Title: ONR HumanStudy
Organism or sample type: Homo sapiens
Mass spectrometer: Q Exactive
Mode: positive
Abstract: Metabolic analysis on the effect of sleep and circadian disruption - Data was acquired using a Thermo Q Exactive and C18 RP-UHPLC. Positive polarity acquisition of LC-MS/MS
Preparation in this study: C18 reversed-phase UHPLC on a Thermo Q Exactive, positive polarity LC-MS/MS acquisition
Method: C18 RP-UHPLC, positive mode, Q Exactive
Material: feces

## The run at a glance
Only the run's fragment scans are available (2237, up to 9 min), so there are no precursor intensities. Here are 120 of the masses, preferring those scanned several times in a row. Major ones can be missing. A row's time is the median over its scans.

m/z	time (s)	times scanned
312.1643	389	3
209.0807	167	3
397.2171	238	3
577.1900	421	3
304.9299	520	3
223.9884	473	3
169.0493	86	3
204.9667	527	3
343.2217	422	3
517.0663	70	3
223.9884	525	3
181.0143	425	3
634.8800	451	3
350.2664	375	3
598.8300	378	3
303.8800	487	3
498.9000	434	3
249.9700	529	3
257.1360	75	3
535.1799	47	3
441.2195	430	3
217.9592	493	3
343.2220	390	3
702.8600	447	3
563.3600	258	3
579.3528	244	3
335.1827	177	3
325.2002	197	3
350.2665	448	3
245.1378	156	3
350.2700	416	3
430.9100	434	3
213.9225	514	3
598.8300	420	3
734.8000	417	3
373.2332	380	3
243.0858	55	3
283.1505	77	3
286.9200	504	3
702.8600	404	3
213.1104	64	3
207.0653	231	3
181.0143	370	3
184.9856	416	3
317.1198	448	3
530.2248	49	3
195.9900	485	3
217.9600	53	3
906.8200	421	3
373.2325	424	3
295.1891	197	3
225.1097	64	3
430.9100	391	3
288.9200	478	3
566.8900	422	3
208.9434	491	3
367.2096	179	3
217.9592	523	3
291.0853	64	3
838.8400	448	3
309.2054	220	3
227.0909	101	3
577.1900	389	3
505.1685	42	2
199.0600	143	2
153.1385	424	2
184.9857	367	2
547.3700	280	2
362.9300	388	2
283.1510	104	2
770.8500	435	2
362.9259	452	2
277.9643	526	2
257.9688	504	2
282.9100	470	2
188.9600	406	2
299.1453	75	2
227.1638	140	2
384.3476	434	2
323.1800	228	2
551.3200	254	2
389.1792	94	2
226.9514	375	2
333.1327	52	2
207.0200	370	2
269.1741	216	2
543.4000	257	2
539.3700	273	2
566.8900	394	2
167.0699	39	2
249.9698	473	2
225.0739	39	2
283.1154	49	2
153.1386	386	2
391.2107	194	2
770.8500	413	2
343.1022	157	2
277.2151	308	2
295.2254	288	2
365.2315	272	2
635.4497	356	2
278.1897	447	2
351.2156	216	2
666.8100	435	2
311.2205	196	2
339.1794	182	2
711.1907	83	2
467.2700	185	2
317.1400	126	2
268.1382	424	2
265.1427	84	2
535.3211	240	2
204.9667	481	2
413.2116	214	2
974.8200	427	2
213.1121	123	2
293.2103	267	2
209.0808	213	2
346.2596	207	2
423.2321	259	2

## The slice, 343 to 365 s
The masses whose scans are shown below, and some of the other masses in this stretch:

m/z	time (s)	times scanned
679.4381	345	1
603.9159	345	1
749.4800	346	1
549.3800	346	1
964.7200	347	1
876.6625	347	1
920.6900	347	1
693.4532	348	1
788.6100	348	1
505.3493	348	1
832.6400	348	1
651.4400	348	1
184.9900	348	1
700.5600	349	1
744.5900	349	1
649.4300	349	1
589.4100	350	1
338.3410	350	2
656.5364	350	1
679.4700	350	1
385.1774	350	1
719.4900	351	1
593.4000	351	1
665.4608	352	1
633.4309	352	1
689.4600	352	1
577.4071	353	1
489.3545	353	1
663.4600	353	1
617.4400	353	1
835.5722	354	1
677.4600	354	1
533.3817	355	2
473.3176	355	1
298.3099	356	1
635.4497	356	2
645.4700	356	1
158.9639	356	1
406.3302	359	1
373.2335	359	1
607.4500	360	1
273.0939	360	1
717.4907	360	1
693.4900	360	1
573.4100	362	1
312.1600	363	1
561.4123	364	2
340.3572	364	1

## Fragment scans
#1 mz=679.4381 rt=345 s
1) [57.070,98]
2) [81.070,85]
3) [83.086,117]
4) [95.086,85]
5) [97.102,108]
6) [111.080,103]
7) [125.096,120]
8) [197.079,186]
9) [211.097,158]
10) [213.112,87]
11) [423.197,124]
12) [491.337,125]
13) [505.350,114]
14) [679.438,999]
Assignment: Tentative composition C36H64NaO10+.
Annotated peaks: 57.070 C4H9+; 81.070 C6H9+; 83.086 C6H11+; 95.086 C7H11+; 97.102 C7H13+; 111.080 C7H11O+; 197.079 C8H14NaO4+; 211.097 C11H15O4+; 213.112 C11H17O4+; 423.197 C20H32NaO8+; 679.438 C36H64NaO10+ precursor

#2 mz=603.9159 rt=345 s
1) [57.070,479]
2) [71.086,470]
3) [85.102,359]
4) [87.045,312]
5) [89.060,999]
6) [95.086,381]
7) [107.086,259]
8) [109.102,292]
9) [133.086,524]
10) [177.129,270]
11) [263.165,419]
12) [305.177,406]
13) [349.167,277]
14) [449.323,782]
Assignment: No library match. No confident formula. Fragments with one fitting formula: 109.102 C8H13+, 107.086 C8H11+, 95.086 C7H11+, 89.060 C4H9O2+, 87.045 C4H7O2+, 85.102 C6H13+, 71.086 C5H11+, 57.070 C4H9+. Often a marker: 89.060 (polyethylene glycol unit); isomers are possible.

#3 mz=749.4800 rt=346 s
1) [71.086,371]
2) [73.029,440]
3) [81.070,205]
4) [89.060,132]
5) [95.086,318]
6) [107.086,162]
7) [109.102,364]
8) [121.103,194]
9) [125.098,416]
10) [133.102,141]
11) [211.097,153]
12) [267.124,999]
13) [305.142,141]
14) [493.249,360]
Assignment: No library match. No confident formula. Fragments with one fitting formula: 121.103 C9H13+, 109.102 C8H13+, 107.086 C8H11+, 95.086 C7H11+, 89.060 C4H9O2+, 81.070 C6H9+, 73.029 C3H5O2+, 71.086 C5H11+.

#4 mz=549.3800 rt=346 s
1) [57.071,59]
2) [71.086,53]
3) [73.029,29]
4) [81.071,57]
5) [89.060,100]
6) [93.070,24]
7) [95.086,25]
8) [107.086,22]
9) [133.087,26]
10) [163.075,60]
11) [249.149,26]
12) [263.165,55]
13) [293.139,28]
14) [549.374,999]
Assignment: Ion C30H54NaO7+, likely [M+Na]+ of C30H54O7; structure open. This ion alone may not settle the call.
Annotated peaks: 57.071 C4H9+; 71.086 C5H11+; 73.029 C3H5O2+; 81.071 C6H9+; 93.070 C7H9+; 95.086 C7H11+; 107.086 C8H11+; 163.075 C10H11O2+; 249.149 C15H21O3+; 263.165 C16H23O3+; 293.139 C16H21O5+; 549.374 C30H54NaO7+ precursor

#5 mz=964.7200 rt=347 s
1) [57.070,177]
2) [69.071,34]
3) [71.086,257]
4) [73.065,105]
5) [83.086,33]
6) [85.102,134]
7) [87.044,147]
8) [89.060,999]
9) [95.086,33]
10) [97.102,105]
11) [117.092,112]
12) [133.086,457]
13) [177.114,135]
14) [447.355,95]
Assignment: Ion C48H102NO17+, likely [M+NH4]+ of C48H98O17; structure open.
Annotated peaks: 57.070 C4H9+; 71.086 C5H11+; 73.065 C4H9O+; 85.102 C6H13+; 87.044 C4H7O2+; 89.060 C4H9O2+; 97.102 C7H13+; 117.092 C6H13O2+; 133.086 C6H13O3+

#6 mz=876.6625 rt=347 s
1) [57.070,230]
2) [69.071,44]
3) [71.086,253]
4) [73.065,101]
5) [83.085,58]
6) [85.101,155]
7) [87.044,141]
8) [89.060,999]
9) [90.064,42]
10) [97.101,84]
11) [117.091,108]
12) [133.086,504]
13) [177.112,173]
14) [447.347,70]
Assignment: [M+NH4]+ of C44H90O15; a weak lead is CCCCCCCCCCCCCCCCOCCOCCOCCOCCOCCOCCOCCOCCOCCOCCOCCOCCOCCOCCO or something close to it. Likely class: Organooxygen compounds.
Candidates for C44H90O15 [M+NH4]+, with the chance of each: CCCCCCCCCCCCCCCCOCCOCCOCCOCCOCCOCCOCCOCCOCCOCCOCCOCCOCCOCCO (0.43); not listed (0.57)
Annotated peaks: 57.070 C4H9+; 69.071 C5H9+; 71.086 C5H11+; 73.065 C4H9O+; 83.085 C6H11+; 85.101 C6H13+; 87.044 C4H7O2+; 89.060 C4H9O2+; 97.101 C7H13+; 117.091 C6H13O2+; 133.086 C6H13O3+; 177.112 C8H17O4+; 447.347 C28H47O4+

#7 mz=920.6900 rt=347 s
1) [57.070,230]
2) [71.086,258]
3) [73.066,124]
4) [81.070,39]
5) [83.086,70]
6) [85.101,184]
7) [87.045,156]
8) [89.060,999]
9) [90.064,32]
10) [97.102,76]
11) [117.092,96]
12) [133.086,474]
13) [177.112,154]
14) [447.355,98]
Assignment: [M+NH4]+ of C46H94O16; a weak lead is CCCCCCCCCCCCCCCCOCCOCCOCCOCCOCCOCCOCCOCCOCCOCCOCCOCCOCCOCCOCCO or something close to it. A better scan would help confirm this.
Annotated peaks: 57.070 C4H9+; 71.086 C5H11+; 73.066 C4H9O+; 83.086 C6H11+; 85.101 C6H13+; 87.045 C4H7O2+; 89.060 C4H9O2+; 97.102 C7H13+; 117.092 C6H13O2+; 133.086 C6H13O3+; 177.112 C8H17O4+

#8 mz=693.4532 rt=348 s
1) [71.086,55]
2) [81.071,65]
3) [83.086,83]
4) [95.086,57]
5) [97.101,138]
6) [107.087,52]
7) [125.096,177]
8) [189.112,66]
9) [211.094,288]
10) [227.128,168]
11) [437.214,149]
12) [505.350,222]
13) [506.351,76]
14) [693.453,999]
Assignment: Tentative composition C37H66NaO10+.
Annotated peaks: 71.086 C5H11+; 81.071 C6H9+; 83.086 C6H11+; 95.086 C7H11+; 97.101 C7H13+; 107.087 C8H11+; 189.112 C9H17O4+; 211.094 C9H16NaO4+; 437.214 C21H34NaO8+; 693.453 C37H66NaO10+ precursor

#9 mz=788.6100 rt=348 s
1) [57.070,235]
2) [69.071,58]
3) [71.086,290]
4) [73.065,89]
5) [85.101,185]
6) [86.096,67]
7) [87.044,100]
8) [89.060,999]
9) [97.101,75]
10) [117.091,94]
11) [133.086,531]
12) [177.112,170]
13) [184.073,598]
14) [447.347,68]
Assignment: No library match. No confident formula. Fragments with one fitting formula: 97.101 C7H13+, 89.060 C4H9O2+, 87.044 C4H7O2+, 86.096 C5H12N+, 85.101 C6H13+, 71.086 C5H11+, 69.071 C5H9+, 57.070 C4H9+. Often a marker: 89.060 (polyethylene glycol unit); isomers are possible.

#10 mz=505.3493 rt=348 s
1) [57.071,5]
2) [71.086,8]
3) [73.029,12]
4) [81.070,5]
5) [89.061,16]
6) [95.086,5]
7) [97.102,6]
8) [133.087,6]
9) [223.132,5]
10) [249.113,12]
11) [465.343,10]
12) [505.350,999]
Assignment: Ion C28H50NaO6+, likely [M+Na]+ of C28H50O6; structure open. A better scan would help confirm this.
Annotated peaks: 57.071 C4H9+; 71.086 C5H11+; 73.029 C3H5O2+; 81.070 C6H9+; 95.086 C7H11+; 97.102 C7H13+; 249.113 C14H17O4+; 505.350 C28H50NaO6+ precursor

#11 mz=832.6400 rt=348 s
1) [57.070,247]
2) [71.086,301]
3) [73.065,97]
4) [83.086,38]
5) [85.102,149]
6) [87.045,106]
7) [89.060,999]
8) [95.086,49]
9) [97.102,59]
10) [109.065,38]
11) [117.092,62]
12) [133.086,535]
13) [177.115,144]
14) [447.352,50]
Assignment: [M+NH4]+ of C42H86O14; a weak lead is CCCCCCCCCCCCCCCCOCCOCCOCCOCCOCCOCCOCCOCCOCCOCCOCCOCCOCCO or something close to it.
Annotated peaks: 57.070 C4H9+; 71.086 C5H11+; 73.065 C4H9O+; 85.102 C6H13+; 87.045 C4H7O2+; 89.060 C4H9O2+; 95.086 C7H11+; 97.102 C7H13+; 117.092 C6H13O2+; 133.086 C6H13O3+

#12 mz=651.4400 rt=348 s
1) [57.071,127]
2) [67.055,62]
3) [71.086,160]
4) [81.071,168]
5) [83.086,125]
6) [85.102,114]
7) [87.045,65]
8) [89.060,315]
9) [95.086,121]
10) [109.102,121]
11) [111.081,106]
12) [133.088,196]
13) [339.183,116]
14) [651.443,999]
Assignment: Tentative composition C35H64NaO9+.
Annotated peaks: 57.071 C4H9+; 67.055 C5H7+; 71.086 C5H11+; 81.071 C6H9+; 83.086 C6H11+; 85.102 C6H13+; 87.045 C4H7O2+; 95.086 C7H11+; 109.102 C8H13+; 111.081 C7H11O+; 339.183 C18H27O6+; 651.443 C35H64NaO9+ precursor

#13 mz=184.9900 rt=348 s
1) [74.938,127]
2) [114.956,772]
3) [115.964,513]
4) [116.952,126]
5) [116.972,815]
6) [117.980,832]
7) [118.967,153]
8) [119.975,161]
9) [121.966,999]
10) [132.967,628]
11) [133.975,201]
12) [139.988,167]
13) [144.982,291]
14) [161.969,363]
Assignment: Reads as inorganic or metal-containing ion.

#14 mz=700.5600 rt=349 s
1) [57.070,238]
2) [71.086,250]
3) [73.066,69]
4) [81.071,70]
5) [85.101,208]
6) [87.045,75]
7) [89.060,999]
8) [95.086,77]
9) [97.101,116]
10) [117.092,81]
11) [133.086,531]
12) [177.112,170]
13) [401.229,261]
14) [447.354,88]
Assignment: The ion is C36H78NO11+.
Annotated peaks: 57.070 C4H9+; 71.086 C5H11+; 73.066 C4H9O+; 81.071 C6H9+; 85.101 C6H13+; 87.045 C4H7O2+; 89.060 C4H9O2+; 95.086 C7H11+; 97.101 C7H13+; 117.092 C6H13O2+; 133.086 C6H13O3+; 177.112 C8H17O4+

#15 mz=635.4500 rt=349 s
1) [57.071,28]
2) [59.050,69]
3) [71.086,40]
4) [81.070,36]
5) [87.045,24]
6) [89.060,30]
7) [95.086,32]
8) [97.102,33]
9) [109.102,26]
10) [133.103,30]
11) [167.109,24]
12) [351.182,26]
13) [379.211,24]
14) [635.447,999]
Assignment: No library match. No confident formula. Fragments with one fitting formula: 109.102 C8H13+, 97.102 C7H13+, 95.086 C7H11+, 89.060 C4H9O2+, 87.045 C4H7O2+, 81.070 C6H9+, 71.086 C5H11+, 59.050 C3H7O+, 57.071 C4H9+. Often a marker: 89.060 (polyethylene glycol unit); isomers are possible.

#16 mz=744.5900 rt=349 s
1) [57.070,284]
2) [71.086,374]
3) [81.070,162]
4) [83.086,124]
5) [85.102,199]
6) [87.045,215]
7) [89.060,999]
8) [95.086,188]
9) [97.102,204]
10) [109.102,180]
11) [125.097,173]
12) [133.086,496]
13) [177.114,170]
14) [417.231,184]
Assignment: [M+NH4]+ of C38H78O12; a weak lead is CCCCCCCCCCCCCCCCOCCOCCOCCOCCOCCOCCOCCOCCOCCOCCOCCO or something close to it.
Annotated peaks: 57.070 C4H9+; 71.086 C5H11+; 81.070 C6H9+; 83.086 C6H11+; 85.102 C6H13+; 87.045 C4H7O2+; 89.060 C4H9O2+; 95.086 C7H11+; 97.102 C7H13+; 109.102 C8H13+; 133.086 C6H13O3+; 417.231 C17H37O11+

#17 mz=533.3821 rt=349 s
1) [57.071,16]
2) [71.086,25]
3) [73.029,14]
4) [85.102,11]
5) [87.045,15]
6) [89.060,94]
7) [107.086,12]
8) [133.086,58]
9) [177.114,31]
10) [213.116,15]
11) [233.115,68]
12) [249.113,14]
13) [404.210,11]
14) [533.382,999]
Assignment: Ion C30H54NaO6+, likely [M+Na]+ of C30H54O6; structure open. This ion alone may not settle the call.
Annotated peaks: 57.071 C4H9+; 71.086 C5H11+; 73.029 C3H5O2+; 85.102 C6H13+; 87.045 C4H7O2+; 107.086 C8H11+; 249.113 C14H17O4+; 533.382 C30H54NaO6+ precursor

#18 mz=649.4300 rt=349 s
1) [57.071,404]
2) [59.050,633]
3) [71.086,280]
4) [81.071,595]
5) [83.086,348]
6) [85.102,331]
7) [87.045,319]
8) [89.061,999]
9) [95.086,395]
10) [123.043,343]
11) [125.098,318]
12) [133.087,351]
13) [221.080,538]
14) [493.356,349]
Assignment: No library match. Ranked ion formulas (unconfirmed): C37H61O9+ 0.32. Fragments with one fitting formula: 95.086 C7H11+, 89.061 C4H9O2+, 87.045 C4H7O2+, 85.102 C6H13+, 83.086 C6H11+, 81.071 C6H9+, 71.086 C5H11+, 59.050 C3H7O+, 57.071 C4H9+. Often a marker: 89.061 (polyethylene glycol unit); isomers are possible.

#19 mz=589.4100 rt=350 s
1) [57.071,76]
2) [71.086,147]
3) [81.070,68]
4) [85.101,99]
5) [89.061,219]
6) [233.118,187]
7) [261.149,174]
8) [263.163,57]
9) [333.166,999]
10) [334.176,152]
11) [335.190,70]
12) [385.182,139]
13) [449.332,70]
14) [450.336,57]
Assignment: Tentative composition C33H58NaO7+. A better scan would help confirm this.
Annotated peaks: 57.071 C4H9+; 71.086 C5H11+; 81.070 C6H9+; 85.101 C6H13+; 233.118 C14H17O3+; 261.149 C16H21O3+; 333.166 C17H26NaO5+

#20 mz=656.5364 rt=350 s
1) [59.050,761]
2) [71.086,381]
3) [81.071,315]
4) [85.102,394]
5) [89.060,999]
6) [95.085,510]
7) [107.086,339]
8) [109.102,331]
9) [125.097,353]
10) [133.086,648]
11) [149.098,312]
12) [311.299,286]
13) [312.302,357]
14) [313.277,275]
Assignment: Tentative composition C34H74NO10+. A better scan would help confirm this.
Annotated peaks: 59.050 C3H7O+; 71.086 C5H11+; 81.071 C6H9+; 85.102 C6H13+; 95.085 C7H11+; 107.086 C8H11+; 109.102 C8H13+

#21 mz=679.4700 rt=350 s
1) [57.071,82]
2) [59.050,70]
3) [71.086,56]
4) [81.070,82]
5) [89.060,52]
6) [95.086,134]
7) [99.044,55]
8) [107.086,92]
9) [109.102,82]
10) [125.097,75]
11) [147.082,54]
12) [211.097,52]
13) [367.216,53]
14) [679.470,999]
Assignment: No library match. No confident formula. Fragments with one fitting formula: 109.102 C8H13+, 107.086 C8H11+, 95.086 C7H11+, 89.060 C4H9O2+, 81.070 C6H9+, 71.086 C5H11+, 59.050 C3H7O+, 57.071 C4H9+. Often a marker: 89.060 (polyethylene glycol unit); isomers are possible.

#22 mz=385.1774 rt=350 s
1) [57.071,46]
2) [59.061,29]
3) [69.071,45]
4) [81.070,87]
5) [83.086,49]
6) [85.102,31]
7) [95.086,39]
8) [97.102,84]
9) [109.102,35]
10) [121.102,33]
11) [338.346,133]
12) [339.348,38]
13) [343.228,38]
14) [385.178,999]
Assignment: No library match. No confident formula. Fragments with one fitting formula: 121.102 C9H13+, 109.102 C8H13+, 97.102 C7H13+, 95.086 C7H11+, 85.102 C6H13+, 83.086 C6H11+, 81.070 C6H9+, 69.071 C5H9+, 59.061 C2H7N2+, 57.071 C4H9+.

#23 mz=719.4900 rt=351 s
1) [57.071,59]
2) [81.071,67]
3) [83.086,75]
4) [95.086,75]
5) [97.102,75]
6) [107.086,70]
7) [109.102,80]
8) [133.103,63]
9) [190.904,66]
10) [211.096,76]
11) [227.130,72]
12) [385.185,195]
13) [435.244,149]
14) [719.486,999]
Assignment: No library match. No confident formula. Fragments with one fitting formula: 109.102 C8H13+, 107.086 C8H11+, 97.102 C7H13+, 95.086 C7H11+, 83.086 C6H11+, 81.071 C6H9+, 57.071 C4H9+.

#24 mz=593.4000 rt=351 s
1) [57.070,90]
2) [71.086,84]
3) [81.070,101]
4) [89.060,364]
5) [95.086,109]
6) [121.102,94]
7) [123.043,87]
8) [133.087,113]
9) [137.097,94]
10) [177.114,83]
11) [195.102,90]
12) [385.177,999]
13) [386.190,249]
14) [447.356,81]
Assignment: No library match. No confident formula. Fragments with one fitting formula: 137.097 C9H13O+, 121.102 C9H13+, 95.086 C7H11+, 89.060 C4H9O2+, 81.070 C6H9+, 71.086 C5H11+, 57.070 C4H9+. Often a marker: 89.060 (polyethylene glycol unit); isomers are possible.

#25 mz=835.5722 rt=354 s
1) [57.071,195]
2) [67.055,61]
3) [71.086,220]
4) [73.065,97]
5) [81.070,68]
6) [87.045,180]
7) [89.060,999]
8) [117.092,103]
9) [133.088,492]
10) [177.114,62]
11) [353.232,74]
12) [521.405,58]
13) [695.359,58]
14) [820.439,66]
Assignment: [M+Na]+ of C42H84O14; a weak lead is CCCCCCCCCCCCCCCCCC(=O)OCCOCCOCCOCCOCCOCCOCCOCCOCCOCCOCCOCCO or something close to it. This ion alone may not settle the call.
Annotated peaks: 57.071 C4H9+; 67.055 C5H7+; 71.086 C5H11+; 73.065 C4H9O+; 81.070 C6H9+; 87.045 C4H7O2+; 89.060 C4H9O2+; 117.092 C6H13O2+; 177.114 C8H17O4+; 521.405 C28H57O8+

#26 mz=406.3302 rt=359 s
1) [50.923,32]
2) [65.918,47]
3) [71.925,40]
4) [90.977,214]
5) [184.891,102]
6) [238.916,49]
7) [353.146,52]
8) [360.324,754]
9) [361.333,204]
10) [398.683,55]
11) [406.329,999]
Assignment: Tentative composition C25H44NO3+. A better scan would help confirm this.
Candidates for C25H43NO3 [M+H]+, with the chance of each: 2-amino-3-(4-hexadecoxyphenyl)propanoic acid, CCCCCCCCCCCCCCCCOc1ccc(CC(N)C(=O)O)cc1 (0.14); 2-(hexadecylamino)-3-(4-hydroxyphenyl)propanoic acid, CCCCCCCCCCCCCCCCNC(Cc1ccc(O)cc1)C(=O)O (0.07); not listed (0.79)
Annotated peaks: 360.324 C24H42NO+ (CH2O2 lost); 406.329 C25H44NO3+ precursor

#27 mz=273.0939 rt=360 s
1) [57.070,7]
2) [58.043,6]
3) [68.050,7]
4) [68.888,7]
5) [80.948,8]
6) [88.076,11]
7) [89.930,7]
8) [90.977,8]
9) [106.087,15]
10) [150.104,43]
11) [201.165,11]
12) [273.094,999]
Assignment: Tentative composition C10H18NaO7+. This ion alone may not settle the call.

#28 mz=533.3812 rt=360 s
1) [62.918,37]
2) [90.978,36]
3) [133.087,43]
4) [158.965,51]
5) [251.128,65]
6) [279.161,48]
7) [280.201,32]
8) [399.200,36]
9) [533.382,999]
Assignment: Ion C30H54NaO6+, likely [M+Na]+ of C30H54O6; structure open. This ion alone may not settle the call.
Annotated peaks: 90.978 C3NaO2+; 251.128 C14H19O4+; 279.161 C16H23O4+; 533.382 C30H54NaO6+ precursor

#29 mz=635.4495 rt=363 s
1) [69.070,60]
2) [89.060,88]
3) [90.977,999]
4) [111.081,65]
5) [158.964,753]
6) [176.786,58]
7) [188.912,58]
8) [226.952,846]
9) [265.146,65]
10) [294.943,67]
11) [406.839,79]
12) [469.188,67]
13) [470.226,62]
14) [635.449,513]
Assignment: Tentative composition C33H64NO10+. What was isolated is the M+1 isotope of that ion.

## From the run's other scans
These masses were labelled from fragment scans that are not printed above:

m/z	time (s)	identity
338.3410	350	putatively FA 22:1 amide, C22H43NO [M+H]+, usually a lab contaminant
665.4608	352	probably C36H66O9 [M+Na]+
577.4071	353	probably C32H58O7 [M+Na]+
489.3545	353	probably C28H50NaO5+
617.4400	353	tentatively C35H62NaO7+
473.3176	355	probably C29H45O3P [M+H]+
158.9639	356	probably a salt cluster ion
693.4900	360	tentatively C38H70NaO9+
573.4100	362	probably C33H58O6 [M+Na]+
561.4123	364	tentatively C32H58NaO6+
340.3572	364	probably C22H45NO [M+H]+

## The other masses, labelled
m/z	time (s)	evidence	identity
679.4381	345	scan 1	tentatively C36H64NaO10+
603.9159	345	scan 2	unassigned
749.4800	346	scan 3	unassigned
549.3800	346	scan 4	probably C30H54O7 [M+Na]+
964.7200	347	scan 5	probably C48H98O17 [M+NH4]+
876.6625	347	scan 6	tentatively CCCCCCCCCCCCCCCCOCCOCCOCCOCCOCCOCCOCCOCCOCCOCCOCCOCCOCCOCCO or an isomer, C44H90O15 [M+NH4]+, usually a lab contaminant
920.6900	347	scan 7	tentatively CCCCCCCCCCCCCCCCOCCOCCOCCOCCOCCOCCOCCOCCOCCOCCOCCOCCOCCOCCOCCO or an isomer, C46H94O16 [M+NH4]+, usually a lab contaminant
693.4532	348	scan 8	tentatively C37H66NaO10+
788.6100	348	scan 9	unassigned
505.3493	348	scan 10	probably C28H50O6 [M+Na]+
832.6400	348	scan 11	tentatively CCCCCCCCCCCCCCCCOCCOCCOCCOCCOCCOCCOCCOCCOCCOCCOCCOCCOCCO or an isomer, C42H86O14 [M+NH4]+, usually a lab contaminant
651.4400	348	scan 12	tentatively C35H64NaO9+
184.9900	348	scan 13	probably an inorganic or metal-containing ion
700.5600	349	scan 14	C36H78NO11+
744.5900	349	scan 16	tentatively CCCCCCCCCCCCCCCCOCCOCCOCCOCCOCCOCCOCCOCCOCCOCCOCCO or an isomer, C38H78O12 [M+NH4]+, usually a lab contaminant
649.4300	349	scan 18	unassigned
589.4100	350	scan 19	tentatively C33H58NaO7+
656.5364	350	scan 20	tentatively C34H74NO10+
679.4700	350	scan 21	unassigned
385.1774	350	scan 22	unassigned
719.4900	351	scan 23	unassigned
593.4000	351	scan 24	unassigned
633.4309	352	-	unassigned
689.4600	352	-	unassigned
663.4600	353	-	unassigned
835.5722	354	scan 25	tentatively CCCCCCCCCCCCCCCCCC(=O)OCCOCCOCCOCCOCCOCCOCCOCCOCCOCCOCCOCCO or an isomer, C42H84O14 [M+Na]+, usually a lab contaminant
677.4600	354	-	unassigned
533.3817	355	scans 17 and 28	probably C30H54O6 [M+Na]+
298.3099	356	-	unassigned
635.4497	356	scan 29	perhaps an isotope peak of C33H64NO10+
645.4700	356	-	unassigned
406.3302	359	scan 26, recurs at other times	tentatively C25H44NO3+ (perhaps background, or a peak's tail)
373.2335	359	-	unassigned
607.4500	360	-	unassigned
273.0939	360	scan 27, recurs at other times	tentatively C10H18NaO7+ (perhaps background, or a peak's tail)
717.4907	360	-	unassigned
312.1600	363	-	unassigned